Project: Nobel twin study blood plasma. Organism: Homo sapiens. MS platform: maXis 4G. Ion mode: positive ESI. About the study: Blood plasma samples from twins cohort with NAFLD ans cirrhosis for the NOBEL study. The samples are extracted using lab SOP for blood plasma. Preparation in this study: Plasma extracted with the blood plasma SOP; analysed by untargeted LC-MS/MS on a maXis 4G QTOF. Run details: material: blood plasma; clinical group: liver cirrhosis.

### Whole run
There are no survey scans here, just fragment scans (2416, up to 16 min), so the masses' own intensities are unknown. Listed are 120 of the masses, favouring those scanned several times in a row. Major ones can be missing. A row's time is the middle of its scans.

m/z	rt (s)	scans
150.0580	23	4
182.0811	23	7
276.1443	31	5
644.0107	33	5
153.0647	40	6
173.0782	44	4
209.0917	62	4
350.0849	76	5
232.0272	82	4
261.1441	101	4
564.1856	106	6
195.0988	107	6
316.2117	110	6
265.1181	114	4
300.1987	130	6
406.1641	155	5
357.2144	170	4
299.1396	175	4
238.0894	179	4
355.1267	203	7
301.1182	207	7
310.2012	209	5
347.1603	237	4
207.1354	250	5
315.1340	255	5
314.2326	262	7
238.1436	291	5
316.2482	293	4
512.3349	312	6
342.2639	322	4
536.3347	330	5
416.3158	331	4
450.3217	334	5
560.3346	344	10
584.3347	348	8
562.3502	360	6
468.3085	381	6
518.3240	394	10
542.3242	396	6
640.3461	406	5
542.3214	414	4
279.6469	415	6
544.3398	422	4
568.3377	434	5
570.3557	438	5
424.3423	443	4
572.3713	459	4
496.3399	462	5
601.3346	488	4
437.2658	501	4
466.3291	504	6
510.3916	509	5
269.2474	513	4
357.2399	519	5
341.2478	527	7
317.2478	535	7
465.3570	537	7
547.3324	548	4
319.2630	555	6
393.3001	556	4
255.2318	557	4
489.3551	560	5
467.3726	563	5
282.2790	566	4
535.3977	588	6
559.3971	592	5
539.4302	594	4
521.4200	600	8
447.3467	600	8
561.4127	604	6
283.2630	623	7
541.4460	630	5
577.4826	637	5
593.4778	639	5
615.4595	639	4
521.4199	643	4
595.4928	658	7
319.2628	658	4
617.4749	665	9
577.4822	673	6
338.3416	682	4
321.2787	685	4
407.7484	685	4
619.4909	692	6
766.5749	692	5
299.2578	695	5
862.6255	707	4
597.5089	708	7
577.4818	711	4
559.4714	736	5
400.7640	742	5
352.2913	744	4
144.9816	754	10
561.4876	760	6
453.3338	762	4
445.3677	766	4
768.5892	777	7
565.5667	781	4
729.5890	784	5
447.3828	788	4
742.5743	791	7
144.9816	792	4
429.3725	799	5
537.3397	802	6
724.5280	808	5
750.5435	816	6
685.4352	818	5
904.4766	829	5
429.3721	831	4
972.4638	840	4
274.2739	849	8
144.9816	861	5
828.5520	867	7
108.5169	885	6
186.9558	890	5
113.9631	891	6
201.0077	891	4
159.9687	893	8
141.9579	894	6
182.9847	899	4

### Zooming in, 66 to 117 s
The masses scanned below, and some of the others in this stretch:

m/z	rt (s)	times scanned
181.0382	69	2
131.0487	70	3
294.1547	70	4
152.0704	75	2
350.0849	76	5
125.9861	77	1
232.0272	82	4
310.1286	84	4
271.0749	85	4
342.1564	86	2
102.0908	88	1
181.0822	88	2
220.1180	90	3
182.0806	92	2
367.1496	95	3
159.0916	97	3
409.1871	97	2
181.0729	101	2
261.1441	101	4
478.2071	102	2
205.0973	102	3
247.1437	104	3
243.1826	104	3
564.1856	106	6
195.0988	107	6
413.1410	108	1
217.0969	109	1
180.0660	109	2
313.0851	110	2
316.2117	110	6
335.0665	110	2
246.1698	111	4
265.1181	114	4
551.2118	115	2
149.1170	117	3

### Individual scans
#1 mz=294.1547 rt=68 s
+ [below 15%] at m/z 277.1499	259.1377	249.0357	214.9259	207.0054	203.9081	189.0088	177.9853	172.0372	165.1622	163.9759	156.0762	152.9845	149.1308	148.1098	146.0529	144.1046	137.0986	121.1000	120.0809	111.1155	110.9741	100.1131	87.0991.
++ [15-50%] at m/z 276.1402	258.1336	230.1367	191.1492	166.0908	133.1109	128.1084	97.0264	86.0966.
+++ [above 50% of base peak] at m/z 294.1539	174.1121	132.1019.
Ion formula probably C12H24NO7+.

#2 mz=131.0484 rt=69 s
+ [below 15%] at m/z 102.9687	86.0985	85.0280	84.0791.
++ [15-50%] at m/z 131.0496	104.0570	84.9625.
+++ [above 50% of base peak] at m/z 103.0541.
Neutral losses: CO to 103.0541. Fragments with one fitting formula: 103.0541 C8H7+. No confident formula. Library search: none.

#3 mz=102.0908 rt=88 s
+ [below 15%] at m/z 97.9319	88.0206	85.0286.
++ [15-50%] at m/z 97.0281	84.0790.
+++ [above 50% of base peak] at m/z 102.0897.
Ion formula probably C5H12NO+. A better scan would help confirm this.

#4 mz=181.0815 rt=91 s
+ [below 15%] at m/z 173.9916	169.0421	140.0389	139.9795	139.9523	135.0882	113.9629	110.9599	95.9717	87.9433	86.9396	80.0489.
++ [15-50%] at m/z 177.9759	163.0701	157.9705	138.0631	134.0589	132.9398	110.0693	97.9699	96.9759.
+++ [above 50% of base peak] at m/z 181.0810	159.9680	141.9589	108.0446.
Neutral losses: H2O to 163.0701. No confident formula. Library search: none.

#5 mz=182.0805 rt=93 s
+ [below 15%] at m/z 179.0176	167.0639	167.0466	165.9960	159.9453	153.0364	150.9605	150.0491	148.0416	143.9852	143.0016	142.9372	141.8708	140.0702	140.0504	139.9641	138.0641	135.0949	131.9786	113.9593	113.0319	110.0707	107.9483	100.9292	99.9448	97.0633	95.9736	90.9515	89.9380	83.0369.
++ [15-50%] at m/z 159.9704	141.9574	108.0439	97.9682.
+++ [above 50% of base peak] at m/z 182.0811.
Ion formula probably C9H12NO3+. A better scan would help confirm this.

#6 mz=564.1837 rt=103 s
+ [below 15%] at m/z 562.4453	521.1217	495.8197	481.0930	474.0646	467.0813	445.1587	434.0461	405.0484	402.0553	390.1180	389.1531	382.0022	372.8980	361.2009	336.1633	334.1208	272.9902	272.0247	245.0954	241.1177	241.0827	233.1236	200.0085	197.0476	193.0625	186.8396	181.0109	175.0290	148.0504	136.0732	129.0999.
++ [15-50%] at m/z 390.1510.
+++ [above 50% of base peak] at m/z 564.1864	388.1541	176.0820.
Likely formula C25H30ClN5O8 ([M+H]+, ion C25H31ClN5O8+). Class: Diazinanes.
Peak assignments: 148.0504 C7H6N3O+; 176.0820 C9H10N3O+; 193.0625 C8H14ClO3+; 197.0476 C9H10ClN2O+; 233.1236 C8H17N4O4+; 241.0827 C9H18ClO5+; 241.1177 C11H17N2O4+; 245.0954 C18H13O+; 272.9902 C9H6ClN2O6+; 405.0484 C18H14ClN2O7+; 445.1587 C22H25N2O8+; 564.1864 precursor
Chance of each structure for C25H30ClN5O8 [M+H]+: O=C(O)C1OC(Oc2ccc(N3CCN(CCCn4nc5ccccn5c4=O)CC3)cc2Cl)C(O)C(O)C1O (in silico): 0.21; none of these: 0.79

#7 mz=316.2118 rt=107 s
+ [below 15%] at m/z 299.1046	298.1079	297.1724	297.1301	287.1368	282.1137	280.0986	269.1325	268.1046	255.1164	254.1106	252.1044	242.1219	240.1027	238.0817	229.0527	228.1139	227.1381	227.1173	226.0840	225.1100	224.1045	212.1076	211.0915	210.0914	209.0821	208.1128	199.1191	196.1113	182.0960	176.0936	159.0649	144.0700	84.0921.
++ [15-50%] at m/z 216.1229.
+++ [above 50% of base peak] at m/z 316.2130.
Ion formula probably C16H30NO5+.

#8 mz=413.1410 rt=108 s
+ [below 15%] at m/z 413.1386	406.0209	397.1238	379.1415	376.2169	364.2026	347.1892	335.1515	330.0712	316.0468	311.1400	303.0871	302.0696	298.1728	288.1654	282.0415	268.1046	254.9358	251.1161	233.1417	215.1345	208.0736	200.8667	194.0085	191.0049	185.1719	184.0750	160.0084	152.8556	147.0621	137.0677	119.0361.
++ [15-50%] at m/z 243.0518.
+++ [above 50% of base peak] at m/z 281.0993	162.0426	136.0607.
Tentatively N6-Threonylcarbamoyladenosine, CC(O)C(NC(=O)Nc1ncnc2c1ncn2C1OC(CO)C(O)C1O)C(=O)O (C15H20N6O8, [M+H]+). Class: Purine nucleosides.
Peak assignments: 162.0426 C8H6N2O2+•; 184.0750 C12H10NO+; 251.1161 C14H13N5+•; 281.0993 C10H13N6O4+; 413.1386 precursor
Chance of each structure for C15H20N6O8 [M+H]+: N6-Threonylcarbamoyladenosine, CC(O)C(NC(=O)Nc1ncnc2c1ncn2C1OC(CO)C(O)C1O)C(=O)O: 0.51; CC(O)C(NC(=O)Nc1ncnc2c1ncn2C1(CO)OCC(O)C1O)C(=O)O: 0.06; CC(O)C(NC(=O)Nc1ncnc2c1ncn2C1(O)COC(CO)C1O)C(=O)O: 0.05; none of these: 0.38

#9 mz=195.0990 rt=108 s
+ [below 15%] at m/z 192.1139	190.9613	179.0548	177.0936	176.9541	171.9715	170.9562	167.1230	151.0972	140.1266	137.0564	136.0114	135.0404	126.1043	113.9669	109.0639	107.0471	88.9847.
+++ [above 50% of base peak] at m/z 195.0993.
Ion formula probably C9H16NaO3+. A better scan would help confirm this.

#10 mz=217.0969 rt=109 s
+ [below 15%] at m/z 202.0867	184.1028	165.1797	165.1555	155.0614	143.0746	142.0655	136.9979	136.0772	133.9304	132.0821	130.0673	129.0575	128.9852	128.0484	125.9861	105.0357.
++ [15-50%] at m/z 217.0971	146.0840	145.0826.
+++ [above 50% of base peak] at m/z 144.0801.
Likely formula C12H12N2O2 ([M+H]+, ion C12H13N2O2+).
Peak assignments: 128.0484 C9H6N+ (C3H7NO2 lost); 142.0655 C10H8N+ (C2H5NO2 lost); 144.0801 C10H10N+ (C2H3NO2 lost); 217.0971 precursor

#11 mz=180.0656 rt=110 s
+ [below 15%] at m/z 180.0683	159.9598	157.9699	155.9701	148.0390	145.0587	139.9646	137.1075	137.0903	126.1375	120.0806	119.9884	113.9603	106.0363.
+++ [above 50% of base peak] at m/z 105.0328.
The ion is C9H10NO3+.
Peak assignments: 105.0328 C7H5O+ (C2H5NO2 lost); 148.0390 C8H6NO2+ (CH4O lost)

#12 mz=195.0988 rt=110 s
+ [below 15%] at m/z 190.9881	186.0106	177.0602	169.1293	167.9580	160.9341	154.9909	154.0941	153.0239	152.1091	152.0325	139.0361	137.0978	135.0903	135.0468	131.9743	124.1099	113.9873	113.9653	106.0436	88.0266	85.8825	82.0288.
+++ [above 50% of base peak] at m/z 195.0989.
Ion formula probably C9H16NaO3+. A better scan would help confirm this.

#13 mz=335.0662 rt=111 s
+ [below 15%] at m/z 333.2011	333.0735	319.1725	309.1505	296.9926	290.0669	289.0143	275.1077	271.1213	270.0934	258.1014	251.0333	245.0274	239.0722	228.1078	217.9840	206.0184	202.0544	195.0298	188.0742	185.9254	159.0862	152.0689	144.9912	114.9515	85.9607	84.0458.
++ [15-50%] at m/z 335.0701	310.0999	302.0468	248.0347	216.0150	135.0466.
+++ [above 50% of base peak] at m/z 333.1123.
Ion formula probably C13H16N2NaO5S+. This ion alone may not settle the call. Some main peaks are unassigned, so the spectrum may be mixed.

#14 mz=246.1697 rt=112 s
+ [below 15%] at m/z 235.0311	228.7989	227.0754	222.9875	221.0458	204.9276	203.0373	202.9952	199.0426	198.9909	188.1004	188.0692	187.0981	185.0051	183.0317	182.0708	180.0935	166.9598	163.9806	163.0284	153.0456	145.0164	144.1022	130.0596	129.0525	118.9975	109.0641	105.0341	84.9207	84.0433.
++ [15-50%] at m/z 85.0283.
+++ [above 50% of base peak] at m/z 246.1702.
The ion is C12H24NO4+.
Peak assignments: 84.0433 C4H6NO+; 85.0283 C4H5O2+; 105.0341 C7H5O+; 109.0641 C7H9O+; 144.1022 C7H14NO2+; 246.1702 precursor

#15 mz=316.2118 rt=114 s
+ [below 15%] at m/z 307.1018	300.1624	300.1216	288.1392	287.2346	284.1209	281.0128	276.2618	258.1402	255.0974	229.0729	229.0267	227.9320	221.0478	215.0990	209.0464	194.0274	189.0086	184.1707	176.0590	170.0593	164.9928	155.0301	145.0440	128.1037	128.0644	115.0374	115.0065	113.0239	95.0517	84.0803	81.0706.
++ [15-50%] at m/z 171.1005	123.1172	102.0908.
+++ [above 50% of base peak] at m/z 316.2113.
Likely formula C16H29NO5 ([M+H]+, ion C16H30NO5+). A better scan would help confirm this.
Peak assignments: 81.0706 C6H9+; 84.0803 C5H10N+; 102.0908 C5H12NO+; 123.1172 C9H15+; 171.1005 C9H15O3+; 316.2113 precursor
Chance of each structure for C16H29NO5 [M+H]+: COC(=O)CCC(=O)OCCN1C(C)(C)CC(O)CC1(C)C: 0.28; none of these: 0.72

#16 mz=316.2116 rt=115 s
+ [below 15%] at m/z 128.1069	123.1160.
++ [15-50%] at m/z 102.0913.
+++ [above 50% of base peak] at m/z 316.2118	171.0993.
Ion formula probably C16H30NO5+. A better scan would help confirm this.

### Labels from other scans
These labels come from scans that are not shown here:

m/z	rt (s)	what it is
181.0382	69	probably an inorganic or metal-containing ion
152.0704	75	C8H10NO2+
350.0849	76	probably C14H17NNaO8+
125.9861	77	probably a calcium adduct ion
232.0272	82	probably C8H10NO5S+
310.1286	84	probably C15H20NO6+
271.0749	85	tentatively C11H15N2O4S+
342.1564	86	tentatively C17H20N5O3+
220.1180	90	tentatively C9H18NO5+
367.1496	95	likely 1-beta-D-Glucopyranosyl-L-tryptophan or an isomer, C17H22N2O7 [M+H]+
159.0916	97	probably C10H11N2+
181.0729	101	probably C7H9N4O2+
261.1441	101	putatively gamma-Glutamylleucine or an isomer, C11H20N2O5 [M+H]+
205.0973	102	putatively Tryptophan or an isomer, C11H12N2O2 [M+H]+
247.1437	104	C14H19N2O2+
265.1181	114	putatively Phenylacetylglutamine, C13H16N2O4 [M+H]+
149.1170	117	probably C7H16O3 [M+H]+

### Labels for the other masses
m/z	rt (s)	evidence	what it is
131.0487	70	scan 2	unlabelled
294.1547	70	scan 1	tentatively C12H24NO7+
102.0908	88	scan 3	tentatively C5H12NO+
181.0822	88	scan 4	unlabelled
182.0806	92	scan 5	tentatively C9H12NO3+
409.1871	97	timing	probably [2M+H]+ of the molecule that gives 205.0973 (putatively Tryptophan or an isomer)
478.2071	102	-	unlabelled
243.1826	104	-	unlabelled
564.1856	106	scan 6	probably C25H30ClN5O8 [M+H]+
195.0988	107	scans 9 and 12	tentatively C9H16NaO3+
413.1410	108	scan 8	tentatively N6-Threonylcarbamoyladenosine, C15H20N6O8 [M+H]+
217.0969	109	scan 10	probably C12H12N2O2 [M+H]+
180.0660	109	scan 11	C9H10NO3+
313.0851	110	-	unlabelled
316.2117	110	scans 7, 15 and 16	probably C16H29NO5 [M+H]+
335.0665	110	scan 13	tentatively C13H16N2NaO5S+ (the spectrum may be mixed)
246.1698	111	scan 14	C12H24NO4+
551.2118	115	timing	probably [2M+Na]+ of the molecule that gives 265.1181 (putatively Phenylacetylglutamine)

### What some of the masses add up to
- At 102 s, 2 masses probably come from one molecule, putatively Tryptophan or an isomer (C11H12N2O2): 205.0973 [M+H]+ and 409.1871 [2M+H]+.
- At 114 s, 2 masses probably come from one molecule, putatively Phenylacetylglutamine (C13H16N2O4): 265.1181 [M+H]+ and 551.2118 [2M+Na]+.